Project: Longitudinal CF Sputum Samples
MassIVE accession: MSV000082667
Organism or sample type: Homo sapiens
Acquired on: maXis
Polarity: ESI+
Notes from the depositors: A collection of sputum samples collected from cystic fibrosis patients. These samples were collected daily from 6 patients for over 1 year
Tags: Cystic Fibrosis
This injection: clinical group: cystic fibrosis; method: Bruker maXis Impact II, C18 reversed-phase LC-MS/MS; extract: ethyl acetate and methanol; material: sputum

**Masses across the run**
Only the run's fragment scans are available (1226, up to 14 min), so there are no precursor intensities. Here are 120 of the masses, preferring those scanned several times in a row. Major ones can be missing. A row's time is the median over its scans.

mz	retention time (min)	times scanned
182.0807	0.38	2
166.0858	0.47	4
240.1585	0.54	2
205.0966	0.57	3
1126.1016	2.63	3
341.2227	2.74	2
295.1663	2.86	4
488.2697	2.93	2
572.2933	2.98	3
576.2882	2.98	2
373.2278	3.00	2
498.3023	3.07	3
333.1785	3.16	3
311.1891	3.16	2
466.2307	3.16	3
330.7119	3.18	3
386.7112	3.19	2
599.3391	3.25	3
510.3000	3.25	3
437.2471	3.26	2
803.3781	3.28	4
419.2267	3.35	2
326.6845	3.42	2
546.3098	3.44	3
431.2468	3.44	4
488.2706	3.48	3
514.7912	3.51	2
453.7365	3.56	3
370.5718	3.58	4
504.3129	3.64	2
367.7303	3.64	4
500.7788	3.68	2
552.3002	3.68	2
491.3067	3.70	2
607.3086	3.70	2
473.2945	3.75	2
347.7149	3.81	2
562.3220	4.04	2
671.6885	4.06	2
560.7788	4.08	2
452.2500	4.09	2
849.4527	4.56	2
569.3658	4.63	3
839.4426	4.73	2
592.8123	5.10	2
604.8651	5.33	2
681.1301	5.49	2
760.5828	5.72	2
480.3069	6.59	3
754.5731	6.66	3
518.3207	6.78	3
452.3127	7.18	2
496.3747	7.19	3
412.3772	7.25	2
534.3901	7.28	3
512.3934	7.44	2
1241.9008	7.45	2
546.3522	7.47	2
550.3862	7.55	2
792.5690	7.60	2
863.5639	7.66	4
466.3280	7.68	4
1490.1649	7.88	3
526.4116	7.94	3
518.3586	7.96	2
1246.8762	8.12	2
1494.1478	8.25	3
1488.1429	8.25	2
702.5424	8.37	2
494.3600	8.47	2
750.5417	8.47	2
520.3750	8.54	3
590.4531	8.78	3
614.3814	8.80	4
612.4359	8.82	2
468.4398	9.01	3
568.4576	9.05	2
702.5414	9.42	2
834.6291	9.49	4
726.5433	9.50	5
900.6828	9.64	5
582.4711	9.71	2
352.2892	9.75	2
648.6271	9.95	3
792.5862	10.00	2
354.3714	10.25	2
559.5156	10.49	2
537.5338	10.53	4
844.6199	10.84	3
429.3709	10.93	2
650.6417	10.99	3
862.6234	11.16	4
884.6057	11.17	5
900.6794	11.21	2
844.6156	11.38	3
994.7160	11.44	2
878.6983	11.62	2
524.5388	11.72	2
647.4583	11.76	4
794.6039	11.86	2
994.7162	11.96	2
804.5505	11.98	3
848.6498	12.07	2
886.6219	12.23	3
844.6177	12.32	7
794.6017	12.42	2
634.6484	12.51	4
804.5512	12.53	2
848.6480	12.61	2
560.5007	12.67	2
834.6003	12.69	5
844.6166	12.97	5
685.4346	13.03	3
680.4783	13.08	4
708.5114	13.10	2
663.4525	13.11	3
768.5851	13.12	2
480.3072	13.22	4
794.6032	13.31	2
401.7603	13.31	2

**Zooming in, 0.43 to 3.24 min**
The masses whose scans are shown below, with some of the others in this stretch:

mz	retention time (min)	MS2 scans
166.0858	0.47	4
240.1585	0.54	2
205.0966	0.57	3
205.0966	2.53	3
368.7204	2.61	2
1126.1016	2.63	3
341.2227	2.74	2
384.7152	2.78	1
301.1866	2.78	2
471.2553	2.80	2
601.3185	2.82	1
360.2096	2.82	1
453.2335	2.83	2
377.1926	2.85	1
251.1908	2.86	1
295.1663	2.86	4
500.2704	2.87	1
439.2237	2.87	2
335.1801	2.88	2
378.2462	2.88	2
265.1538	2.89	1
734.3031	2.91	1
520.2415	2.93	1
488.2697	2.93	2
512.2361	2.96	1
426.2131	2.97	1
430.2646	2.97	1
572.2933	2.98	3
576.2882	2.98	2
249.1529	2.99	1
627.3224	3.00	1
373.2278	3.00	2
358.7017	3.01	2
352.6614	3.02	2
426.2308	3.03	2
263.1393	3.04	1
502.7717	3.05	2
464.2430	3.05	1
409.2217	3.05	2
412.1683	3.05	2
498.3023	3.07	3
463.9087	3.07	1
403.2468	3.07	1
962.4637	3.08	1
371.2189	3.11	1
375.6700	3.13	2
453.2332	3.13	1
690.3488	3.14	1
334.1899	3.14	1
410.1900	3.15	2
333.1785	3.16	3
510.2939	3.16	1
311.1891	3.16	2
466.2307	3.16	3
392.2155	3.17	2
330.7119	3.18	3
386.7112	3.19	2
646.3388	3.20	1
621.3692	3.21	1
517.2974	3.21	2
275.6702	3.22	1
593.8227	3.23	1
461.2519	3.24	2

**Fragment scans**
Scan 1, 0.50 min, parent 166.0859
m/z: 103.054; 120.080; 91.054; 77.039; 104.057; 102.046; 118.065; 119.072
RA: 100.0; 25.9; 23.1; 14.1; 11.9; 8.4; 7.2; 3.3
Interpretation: Tentative: Phenylalanine (C9H11NO2, [M+H]+), NC(Cc1ccccc1)C(=O)O, or a close isomer. Compound class: Organic acids and derivatives / Carboxylic acids and derivatives.
Assigned peaks:
- 77.039 = C6H5+ loss of C3H7NO2
- 91.054 = C7H7+ loss of C2H5NO2
- 103.054 = C8H7+ loss of CH5NO2
- 118.065 = C8H8N+ loss of CH4O2
- 120.080 = C8H10N+ loss of CH2O2

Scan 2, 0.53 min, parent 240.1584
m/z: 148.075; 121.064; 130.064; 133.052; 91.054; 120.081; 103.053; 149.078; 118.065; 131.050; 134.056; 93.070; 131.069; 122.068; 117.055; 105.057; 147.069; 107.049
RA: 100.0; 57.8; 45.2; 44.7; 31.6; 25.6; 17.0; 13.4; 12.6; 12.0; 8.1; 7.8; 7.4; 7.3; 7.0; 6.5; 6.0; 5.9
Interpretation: Putatively Salbutamol (C13H21NO3, [M+H]+): CC(C)(C)NCC(O)c1ccc(O)c(CO)c1. Compound class: Benzenoids > Benzene and substituted derivatives.
Assigned peaks:
- 91.054 = C7H7+ benzyl/tropylium
- 93.070 = C7H9+
- 103.053 = C8H7+
- 107.049 = C7H7O+
- 117.055 = C5H9O3+
- 118.065 = C8H8N+
- 120.081 = C8H10N+
- 121.064 = C8H9O+
- 130.064 = C9H8N+

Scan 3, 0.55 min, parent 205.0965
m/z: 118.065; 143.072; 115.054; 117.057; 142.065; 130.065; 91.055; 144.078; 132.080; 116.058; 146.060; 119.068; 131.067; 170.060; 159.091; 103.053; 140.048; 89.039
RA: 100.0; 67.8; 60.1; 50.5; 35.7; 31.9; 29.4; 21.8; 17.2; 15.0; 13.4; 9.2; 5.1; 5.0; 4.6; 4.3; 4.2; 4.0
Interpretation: Neutral formula C11H12N2O2 ([M+H]+); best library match Tryptophan, SMILES NC(Cc1c[nH]c2ccccc12)C(=O)O. Compound class: Indoles and derivatives.
Assigned peaks:
- 89.039 = C7H5+
- 91.055 = C7H7+
- 103.053 = C8H7+
- 115.054 = C9H7+ loss of C2H6N2O2
- 117.057 = C8H7N+•
- 118.065 = C8H8N+ (*c1c[nH]c2ccccc12)
- 130.065 = C9H8N+ indolylmethyl (quinolinium)
- 132.080 = C9H10N+ (*Cc1c[nH]c2ccccc12)
- 140.048 = C10H6N+
- 142.065 = C10H8N+ loss of CH5NO2
- 143.072 = C10H9N+•
- 146.060 = C9H8NO+ loss of C2H5NO
- 159.091 = C10H11N2+ tryptophan immonium
- 170.060 = C11H8NO+ loss of H2O + NH3

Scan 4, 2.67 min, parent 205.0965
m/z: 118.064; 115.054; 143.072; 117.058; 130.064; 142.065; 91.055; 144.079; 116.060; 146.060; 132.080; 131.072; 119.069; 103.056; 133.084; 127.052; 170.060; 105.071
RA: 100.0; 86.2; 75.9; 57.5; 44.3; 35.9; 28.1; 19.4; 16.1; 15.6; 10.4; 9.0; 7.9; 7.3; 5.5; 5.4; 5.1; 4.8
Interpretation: Tryptophan, C11H12N2O2, [M+H]+, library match (level 2). SMILES NC(Cc1c[nH]c2ccccc12)C(=O)O. Compound class: Organoheterocyclic compounds > Indoles and derivatives.
Assigned peaks:
- 91.055 = C7H7+
- 115.054 = C9H7+ loss of C2H6N2O2
- 118.064 = C8H8N+ (*c1c[nH]c2ccccc12)
- 130.064 = C9H8N+ indolylmethyl (quinolinium)
- 132.080 = C9H10N+ (*Cc1c[nH]c2ccccc12)
- 142.065 = C10H8N+ loss of CH5NO2
- 143.072 = C10H9N+•
- 144.079 = C10H10N+ loss of CH3NO2
- 146.060 = C9H8NO+ loss of C2H5NO
- 170.060 = C11H8NO+ loss of H2O + NH3

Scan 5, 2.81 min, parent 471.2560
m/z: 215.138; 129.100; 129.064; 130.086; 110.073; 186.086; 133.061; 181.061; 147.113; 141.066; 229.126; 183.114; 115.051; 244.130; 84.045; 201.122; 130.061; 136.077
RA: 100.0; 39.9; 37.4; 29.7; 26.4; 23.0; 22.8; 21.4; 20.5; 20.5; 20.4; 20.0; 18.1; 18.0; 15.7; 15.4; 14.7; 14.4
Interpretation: Best ion formula, uncertain: C20H35N6O7+. This scan alone may not settle the call.
Assigned peaks:
- 84.045 = C4H6NO+
- 115.051 = C4H7N2O2+
- 130.061 = C4H8N3O2+
- 130.086 = C6H12NO2+
- 133.061 = C4H9N2O3+
- 141.066 = C6H9N2O2+
- 147.113 = C6H15N2O2+
- 181.061 = C8H9N2O3+
- 201.122 = C9H17N2O3+
- 215.138 = C10H19N2O3+

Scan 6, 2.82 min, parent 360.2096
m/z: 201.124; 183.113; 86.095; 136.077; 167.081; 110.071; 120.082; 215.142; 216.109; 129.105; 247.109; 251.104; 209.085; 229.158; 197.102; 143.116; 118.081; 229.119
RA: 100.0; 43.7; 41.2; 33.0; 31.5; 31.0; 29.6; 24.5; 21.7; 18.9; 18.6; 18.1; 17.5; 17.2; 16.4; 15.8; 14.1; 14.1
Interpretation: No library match. No confident formula. By mass alone: 110.071 C5H8N3+.

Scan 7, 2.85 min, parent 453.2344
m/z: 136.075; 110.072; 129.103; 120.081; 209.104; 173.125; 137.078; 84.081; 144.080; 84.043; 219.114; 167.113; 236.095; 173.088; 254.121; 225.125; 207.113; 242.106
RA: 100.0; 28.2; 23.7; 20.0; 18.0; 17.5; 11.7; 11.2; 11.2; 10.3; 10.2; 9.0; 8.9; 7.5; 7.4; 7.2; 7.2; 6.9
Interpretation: [M+H]+ of C21H32N4O7; a weak lead is CC(C)CC(NC(=O)C(N)CO)C(=O)NC(Cc1ccc(O)cc1)C(=O)NC(C)C(=O)O or something close to it. Likely class: Polypeptides. This scan alone may not settle the call.
Assigned peaks:
- 84.081 = C5H10N+
- 110.072 = C5H8N3+
- 120.081 = C8H10N+
- 129.103 = C6H13N2O+
- 136.075 = C8H10NO+
- 144.080 = C10H10N+
- 167.113 = C4H15N4O3+
- 207.113 = C11H15N2O2+
Chance of each structure for C21H32N4O7 [M+H]+:
- CC(C)CC(NC(=O)C(N)CO)C(=O)NC(Cc1ccc(O)cc1)C(=O)NC(C)C(=O)O, p=0.13
- CCC(C)C(NC(=O)C(N)CO)C(=O)NC(Cc1ccc(O)cc1)C(=O)NC(C)C(=O)O (in silico), p=0.03
- not listed, p=0.84

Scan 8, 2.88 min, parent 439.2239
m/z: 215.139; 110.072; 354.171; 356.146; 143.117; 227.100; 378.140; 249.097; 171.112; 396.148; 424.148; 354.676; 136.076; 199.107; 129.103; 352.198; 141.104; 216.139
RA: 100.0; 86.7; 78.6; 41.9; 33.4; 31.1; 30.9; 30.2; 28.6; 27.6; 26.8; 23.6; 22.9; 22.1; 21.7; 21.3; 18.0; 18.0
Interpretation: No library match. No confident formula. By mass alone: 136.076 C8H10NO+.

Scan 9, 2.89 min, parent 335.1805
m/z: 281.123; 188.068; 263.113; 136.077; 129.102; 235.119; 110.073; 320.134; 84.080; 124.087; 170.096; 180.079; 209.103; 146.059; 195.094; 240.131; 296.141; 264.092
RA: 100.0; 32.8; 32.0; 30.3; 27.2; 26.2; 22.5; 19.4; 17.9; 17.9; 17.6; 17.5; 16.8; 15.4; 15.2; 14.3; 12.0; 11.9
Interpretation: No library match. No confident formula. By mass alone: 129.102 C6H13N2O+, 124.087 C6H10N3+, 84.080 C5H10N+.

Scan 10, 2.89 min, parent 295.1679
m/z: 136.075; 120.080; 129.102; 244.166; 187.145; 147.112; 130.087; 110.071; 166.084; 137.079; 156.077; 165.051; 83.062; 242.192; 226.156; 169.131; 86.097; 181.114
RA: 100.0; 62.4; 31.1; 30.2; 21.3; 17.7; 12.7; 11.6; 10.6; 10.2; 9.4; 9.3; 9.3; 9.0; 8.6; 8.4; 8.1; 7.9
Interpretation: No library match. No confident formula. By mass alone: 147.112 C6H15N2O2+, 129.102 C6H13N2O+, 120.080 C8H10N+, 110.071 C5H8N3+, 86.097 C5H12N+.

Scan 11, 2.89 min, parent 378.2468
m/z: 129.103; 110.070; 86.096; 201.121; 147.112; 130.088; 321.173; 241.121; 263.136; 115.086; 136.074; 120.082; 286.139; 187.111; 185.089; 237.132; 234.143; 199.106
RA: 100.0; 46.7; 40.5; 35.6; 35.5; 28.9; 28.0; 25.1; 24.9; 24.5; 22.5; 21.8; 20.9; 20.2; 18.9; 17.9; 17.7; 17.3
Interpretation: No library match. No confident formula. By mass alone: 147.112 C6H15N2O2+, 115.086 C5H11N2O+, 110.070 C5H8N3+, 86.096 C5H12N+.

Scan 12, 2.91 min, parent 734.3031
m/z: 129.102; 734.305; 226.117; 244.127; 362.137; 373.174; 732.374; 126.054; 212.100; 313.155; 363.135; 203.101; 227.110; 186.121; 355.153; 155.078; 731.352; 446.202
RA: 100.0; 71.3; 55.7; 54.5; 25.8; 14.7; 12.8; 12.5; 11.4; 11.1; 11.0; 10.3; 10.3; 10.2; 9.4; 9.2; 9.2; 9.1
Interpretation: Best formula C35H40FN9O8 as [M+H]+; not identified further.
Assigned peaks:
- 126.054 = C6H8NO2+
- 129.102 = C6H13N2O+
- 734.305 = precursor

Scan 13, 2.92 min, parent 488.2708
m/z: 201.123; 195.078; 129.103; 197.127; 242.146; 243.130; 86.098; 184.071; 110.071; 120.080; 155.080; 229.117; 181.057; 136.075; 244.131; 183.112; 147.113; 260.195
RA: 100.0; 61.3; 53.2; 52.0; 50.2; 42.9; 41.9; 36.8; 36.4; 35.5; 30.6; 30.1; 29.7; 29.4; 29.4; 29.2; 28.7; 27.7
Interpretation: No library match. No confident formula. By mass alone: 147.113 C6H15N2O2+, 136.075 C8H10NO+, 120.080 C8H10N+, 110.071 C5H8N3+.

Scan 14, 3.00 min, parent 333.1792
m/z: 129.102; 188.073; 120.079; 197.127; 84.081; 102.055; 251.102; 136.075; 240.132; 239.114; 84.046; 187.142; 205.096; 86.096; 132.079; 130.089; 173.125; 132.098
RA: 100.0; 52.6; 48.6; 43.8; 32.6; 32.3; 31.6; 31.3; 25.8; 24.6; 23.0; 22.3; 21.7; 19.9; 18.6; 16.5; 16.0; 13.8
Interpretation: Best ion formula, uncertain: C16H26N2NaO4+. This scan alone may not settle the call.
Assigned peaks:
- 84.081 = C5H10N+
- 86.096 = C5H12N+
- 102.055 = C4H8NO2+
- 120.079 = C6H11NNa+
- 129.102 = C6H13N2O+
- 132.079 = C7H11NNa+
- 136.075 = C8H10NO+
- 197.127 = C10H17N2O2+
- 205.096 = C11H13N2O2+

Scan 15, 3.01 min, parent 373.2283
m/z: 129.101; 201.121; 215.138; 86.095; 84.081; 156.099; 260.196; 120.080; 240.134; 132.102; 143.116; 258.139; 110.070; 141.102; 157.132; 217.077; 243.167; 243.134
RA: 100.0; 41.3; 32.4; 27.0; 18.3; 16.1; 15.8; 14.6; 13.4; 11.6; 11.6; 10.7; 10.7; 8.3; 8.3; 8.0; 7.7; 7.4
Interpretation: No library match. No confident formula. By mass alone: 141.102 C7H13N2O+, 132.102 C6H14NO2+, 120.080 C8H10N+, 86.095 C5H12N+, 84.081 C5H10N+.

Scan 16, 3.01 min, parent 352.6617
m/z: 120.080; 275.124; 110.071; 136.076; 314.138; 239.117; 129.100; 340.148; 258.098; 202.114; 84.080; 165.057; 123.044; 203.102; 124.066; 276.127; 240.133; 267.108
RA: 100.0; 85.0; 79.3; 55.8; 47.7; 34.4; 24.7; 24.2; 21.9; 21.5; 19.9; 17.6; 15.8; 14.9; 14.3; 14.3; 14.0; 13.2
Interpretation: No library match. No confident formula. By mass alone: 136.076 C8H10NO+, 123.044 C7H7O2+, 120.080 C8H10N+, 84.080 C5H10N+.

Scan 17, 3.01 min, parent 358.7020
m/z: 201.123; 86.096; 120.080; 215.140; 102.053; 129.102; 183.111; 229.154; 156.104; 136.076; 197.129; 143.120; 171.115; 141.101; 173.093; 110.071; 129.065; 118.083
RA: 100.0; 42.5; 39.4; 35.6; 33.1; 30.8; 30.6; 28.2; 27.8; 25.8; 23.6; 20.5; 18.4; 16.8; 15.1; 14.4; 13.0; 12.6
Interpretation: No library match. No confident formula. By mass alone: 129.102 C6H13N2O+, 129.065 C5H9N2O2+, 120.080 C8H10N+, 110.071 C5H8N3+, 86.096 C5H12N+.

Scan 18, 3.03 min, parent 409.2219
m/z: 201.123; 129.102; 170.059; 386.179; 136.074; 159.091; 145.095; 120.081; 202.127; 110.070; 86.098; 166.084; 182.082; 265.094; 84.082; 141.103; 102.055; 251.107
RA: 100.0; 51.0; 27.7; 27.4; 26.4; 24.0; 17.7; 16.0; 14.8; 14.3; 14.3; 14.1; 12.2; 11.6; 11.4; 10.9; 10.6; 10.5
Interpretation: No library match. No confident formula. By mass alone: 159.091 C10H11N2+, 129.102 C6H13N2O+, 102.055 C4H8NO2+.

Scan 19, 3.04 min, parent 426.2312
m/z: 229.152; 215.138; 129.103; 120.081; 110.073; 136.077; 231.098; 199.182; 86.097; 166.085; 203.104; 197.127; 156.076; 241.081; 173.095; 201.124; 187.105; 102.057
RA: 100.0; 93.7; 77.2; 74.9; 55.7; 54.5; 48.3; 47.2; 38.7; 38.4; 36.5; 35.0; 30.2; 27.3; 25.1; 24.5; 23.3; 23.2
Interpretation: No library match. No confident formula. By mass alone: 156.076 C6H10N3O2+, 86.097 C5H12N+.

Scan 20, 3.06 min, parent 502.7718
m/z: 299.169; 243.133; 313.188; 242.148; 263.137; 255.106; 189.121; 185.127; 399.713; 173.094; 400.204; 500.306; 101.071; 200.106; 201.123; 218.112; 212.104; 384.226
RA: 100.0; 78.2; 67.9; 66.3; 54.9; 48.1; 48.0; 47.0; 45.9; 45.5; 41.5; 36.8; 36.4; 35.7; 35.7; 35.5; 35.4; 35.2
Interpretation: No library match. No confident formula. By mass alone: 101.071 C4H9N2O+.

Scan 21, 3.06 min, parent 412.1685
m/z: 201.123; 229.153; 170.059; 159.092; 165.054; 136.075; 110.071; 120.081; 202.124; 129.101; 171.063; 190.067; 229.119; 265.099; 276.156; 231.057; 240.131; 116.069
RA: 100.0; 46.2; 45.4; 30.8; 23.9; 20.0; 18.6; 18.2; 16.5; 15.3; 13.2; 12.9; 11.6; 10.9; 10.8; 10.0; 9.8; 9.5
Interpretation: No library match. No confident formula. By mass alone: 120.081 C8H10N+, 110.071 C5H8N3+.

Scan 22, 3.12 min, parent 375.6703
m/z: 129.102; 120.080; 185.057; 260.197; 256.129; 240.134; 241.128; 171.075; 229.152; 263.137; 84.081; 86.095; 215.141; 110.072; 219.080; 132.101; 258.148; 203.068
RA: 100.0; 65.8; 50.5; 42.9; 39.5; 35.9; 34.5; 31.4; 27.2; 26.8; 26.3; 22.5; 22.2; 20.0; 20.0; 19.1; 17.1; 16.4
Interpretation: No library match. No confident formula. By mass alone: 171.075 C7H11N2O3+, 129.102 C6H13N2O+, 120.080 C8H10N+.

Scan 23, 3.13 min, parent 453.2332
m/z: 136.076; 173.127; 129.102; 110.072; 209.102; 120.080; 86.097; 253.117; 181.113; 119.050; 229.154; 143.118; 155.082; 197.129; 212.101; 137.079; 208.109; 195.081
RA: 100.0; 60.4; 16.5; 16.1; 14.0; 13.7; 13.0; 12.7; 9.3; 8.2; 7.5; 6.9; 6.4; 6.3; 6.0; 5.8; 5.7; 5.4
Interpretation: [M+H]+ of C21H32N4O7; a weak lead is CC(C)CC(NC(=O)C(N)CO)C(=O)NC(Cc1ccc(O)cc1)C(=O)NC(C)C(=O)O or something close to it. Likely class: Polypeptides.
Assigned peaks:
- 120.080 = C8H10N+
- 129.102 = C6H13N2O+
- 136.076 = C8H10NO+
- 143.118 = C7H15N2O+
- 197.129 = C10H17N2O2+
- 229.154 = C11H21N2O3+
- 253.117 = C12H17N2O4+
Chance of each structure for C21H32N4O7 [M+H]+:
- CC(C)CC(NC(=O)C(N)CO)C(=O)NC(Cc1ccc(O)cc1)C(=O)NC(C)C(=O)O, p=0.16
- CCC(C)C(NC(=O)C(N)CO)C(=O)NC(Cc1ccc(O)cc1)C(=O)NC(C)C(=O)O (in silico), p=0.04
- not listed, p=0.80

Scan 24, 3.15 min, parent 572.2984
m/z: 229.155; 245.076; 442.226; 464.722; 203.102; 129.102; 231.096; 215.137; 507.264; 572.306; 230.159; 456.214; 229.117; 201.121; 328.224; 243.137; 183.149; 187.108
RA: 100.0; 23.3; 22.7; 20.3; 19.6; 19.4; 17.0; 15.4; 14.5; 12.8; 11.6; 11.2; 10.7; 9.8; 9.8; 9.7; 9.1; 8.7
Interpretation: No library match. No confident formula. By mass alone: 129.102 C6H13N2O+.

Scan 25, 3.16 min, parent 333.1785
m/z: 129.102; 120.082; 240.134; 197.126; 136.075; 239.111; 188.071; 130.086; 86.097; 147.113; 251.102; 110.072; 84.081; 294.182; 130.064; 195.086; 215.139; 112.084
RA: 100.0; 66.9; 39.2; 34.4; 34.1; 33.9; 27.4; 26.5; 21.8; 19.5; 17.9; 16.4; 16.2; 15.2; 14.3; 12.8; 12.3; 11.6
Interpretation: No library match. No confident formula. By mass alone: 147.113 C6H15N2O2+, 136.075 C8H10NO+, 130.086 C6H12NO2+, 130.064 C9H8N+, 129.102 C6H13N2O+, 86.097 C5H12N+.

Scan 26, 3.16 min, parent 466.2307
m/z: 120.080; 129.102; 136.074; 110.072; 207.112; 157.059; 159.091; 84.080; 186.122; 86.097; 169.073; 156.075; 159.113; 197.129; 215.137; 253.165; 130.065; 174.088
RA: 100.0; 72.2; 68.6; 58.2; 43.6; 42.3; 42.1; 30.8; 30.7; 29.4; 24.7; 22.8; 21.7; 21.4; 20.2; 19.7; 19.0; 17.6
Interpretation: Ion C21H32N5O7+, likely [M+H]+ of C21H31N5O7; structure open. This scan alone may not settle the call.
Assigned peaks:
- 84.080 = C5H10N+
- 86.097 = C5H12N+
- 120.080 = C8H10N+
- 129.102 = C6H13N2O+
- 130.065 = C9H8N+
- 156.075 = C6H10N3O2+
- 159.091 = C10H11N2+
- 159.113 = C7H15N2O2+
- 169.073 = C8H11NO3+•
- 186.122 = C8H16N3O2+
- 197.129 = C10H17N2O2+
- 207.112 = C11H15N2O2+
Chance of each structure for C21H31N5O7 [M+H]+:
- CC(C)C(NC(=O)C(Cc1ccccc1)NC(=O)C(CO)NC(=O)C(N)CC(N)=O)C(=O)O (in silico), p=0.11
- not listed, p=0.89

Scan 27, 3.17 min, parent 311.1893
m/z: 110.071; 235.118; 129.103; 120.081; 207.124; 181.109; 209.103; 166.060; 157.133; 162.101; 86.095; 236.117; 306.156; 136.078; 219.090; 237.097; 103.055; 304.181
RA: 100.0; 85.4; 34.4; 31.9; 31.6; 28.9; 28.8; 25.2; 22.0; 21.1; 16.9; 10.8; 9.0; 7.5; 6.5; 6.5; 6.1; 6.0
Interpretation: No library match. No confident formula. By mass alone: 157.133 C8H17N2O+, 120.081 C8H10N+, 110.071 C5H8N3+.

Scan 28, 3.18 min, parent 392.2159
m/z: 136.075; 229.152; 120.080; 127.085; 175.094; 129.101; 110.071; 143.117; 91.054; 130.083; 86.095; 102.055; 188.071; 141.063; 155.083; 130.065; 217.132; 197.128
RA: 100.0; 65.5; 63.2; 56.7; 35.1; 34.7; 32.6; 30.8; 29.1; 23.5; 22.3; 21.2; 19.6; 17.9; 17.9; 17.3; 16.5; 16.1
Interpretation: Ion C20H30N3O5+, likely [M+H]+ of C20H29N3O5; structure open. This scan alone may not settle the call.
Assigned peaks:
- 91.054 = C7H7+
- 102.055 = C4H8NO2+
- 110.071 = C5H8N3+
- 120.080 = C8H10N+
- 129.101 = C6H13N2O+
- 130.065 = C9H8N+
- 136.075 = C8H10NO+
- 143.117 = C7H15N2O+
- 188.071 = C11H10NO2+
- 197.128 = C10H17N2O2+
- 217.132 = C13H17N2O+
Chance of each structure for C20H29N3O5 [M+H]+:
- Tyr-Pro-Ile, CCC(C)C(NC(=O)C1CCCN1C(=O)C(N)Cc1ccc(O)cc1)C(=O)O, p=0.15
- Tyr-Pro-Leu, CC(C)CC(NC(=O)C1CCCN1C(=O)C(N)Cc1ccc(O)cc1)C(=O)O, p=0.08
- not listed, p=0.77

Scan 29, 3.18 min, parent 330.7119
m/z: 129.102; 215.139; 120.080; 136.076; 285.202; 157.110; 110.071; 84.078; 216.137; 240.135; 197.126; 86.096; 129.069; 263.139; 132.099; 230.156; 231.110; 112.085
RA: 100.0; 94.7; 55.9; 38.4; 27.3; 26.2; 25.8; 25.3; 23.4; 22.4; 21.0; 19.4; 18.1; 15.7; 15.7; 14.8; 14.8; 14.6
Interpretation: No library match. No confident formula. By mass alone: 129.102 C6H13N2O+, 129.069 C10H9+, 120.080 C8H10N+, 86.096 C5H12N+.

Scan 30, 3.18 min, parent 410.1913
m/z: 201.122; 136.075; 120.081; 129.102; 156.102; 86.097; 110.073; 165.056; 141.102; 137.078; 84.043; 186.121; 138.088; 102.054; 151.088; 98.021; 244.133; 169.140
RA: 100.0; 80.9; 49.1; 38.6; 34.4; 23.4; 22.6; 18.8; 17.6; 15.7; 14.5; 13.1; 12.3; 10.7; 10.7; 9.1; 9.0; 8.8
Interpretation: [M+H]+ of C19H27N3O7; a weak lead is Leu-Asp-Tyr, CC(C)CC(N)C(=O)NC(CC(=O)O)C(=O)NC(Cc1ccc(O)cc1)C(=O)O or something close to it. Likely class: Polypeptides.
Assigned peaks:
- 102.054 = C4H8NO2+
- 120.081 = C8H10N+
- 129.102 = C6H13N2O+
- 136.075 = C8H10NO+
- 141.102 = C7H13N2O+
- 156.102 = C8H14NO2+
- 165.056 = C12H7N+•
- 201.122 = C9H17N2O3+
- 244.133 = C15H18NO2+

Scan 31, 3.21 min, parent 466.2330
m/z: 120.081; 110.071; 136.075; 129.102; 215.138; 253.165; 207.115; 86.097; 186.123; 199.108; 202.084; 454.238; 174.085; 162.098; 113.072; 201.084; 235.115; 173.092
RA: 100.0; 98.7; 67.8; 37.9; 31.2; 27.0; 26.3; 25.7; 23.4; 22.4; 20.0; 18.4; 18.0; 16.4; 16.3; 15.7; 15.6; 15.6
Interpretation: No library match. No confident formula. By mass alone: 129.102 C6H13N2O+, 120.081 C8H10N+.

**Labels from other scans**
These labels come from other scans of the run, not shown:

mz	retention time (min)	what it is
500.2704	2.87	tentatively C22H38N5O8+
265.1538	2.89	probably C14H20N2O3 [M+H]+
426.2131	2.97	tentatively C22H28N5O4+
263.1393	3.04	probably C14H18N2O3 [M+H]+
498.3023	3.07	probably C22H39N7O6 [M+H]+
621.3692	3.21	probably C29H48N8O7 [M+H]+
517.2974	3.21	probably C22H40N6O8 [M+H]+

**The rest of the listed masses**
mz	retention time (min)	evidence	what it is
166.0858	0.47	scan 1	tentatively Phenylalanine or an isomer, C9H11NO2 [M+H]+
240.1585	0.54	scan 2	putatively Salbutamol, C13H21NO3 [M+H]+
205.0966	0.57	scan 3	putatively Tryptophan, C11H12N2O2 [M+H]+
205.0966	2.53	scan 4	putatively Tryptophan, C11H12N2O2 [M+H]+
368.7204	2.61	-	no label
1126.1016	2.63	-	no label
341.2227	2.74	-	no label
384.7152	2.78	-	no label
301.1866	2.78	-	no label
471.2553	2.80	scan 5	tentatively C20H35N6O7+
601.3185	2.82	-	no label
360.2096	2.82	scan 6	no label
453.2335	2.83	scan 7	tentatively CC(C)CC(NC(=O)C(N)CO)C(=O)NC(Cc1ccc(O)cc1)C(=O)NC(C)C(=O)O or an isomer, C21H32N4O7 [M+H]+
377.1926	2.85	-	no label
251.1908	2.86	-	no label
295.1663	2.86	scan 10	no label
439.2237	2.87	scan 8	no label
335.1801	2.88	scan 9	no label
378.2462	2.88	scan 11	no label
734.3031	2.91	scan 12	probably C35H40FN9O8 [M+H]+
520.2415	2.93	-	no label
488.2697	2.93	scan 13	no label
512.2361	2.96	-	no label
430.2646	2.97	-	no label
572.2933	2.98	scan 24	no label
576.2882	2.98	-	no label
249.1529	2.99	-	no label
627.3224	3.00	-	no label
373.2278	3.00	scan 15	no label
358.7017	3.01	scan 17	no label
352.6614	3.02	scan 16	no label
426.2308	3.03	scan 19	no label
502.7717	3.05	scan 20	no label
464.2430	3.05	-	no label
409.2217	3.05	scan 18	no label
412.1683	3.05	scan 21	no label
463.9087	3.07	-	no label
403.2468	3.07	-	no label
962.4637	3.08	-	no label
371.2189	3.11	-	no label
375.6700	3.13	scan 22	no label
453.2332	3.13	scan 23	tentatively CC(C)CC(NC(=O)C(N)CO)C(=O)NC(Cc1ccc(O)cc1)C(=O)NC(C)C(=O)O or an isomer, C21H32N4O7 [M+H]+
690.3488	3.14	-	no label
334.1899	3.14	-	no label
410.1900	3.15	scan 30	tentatively Leu-Asp-Tyr or an isomer, C19H27N3O7 [M+H]+
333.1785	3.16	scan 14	tentatively C16H26N2NaO4+
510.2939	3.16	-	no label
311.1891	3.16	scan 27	no label
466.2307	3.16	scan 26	probably C21H31N5O7 [M+H]+
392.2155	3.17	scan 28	probably C20H29N3O5 [M+H]+
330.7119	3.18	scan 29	no label
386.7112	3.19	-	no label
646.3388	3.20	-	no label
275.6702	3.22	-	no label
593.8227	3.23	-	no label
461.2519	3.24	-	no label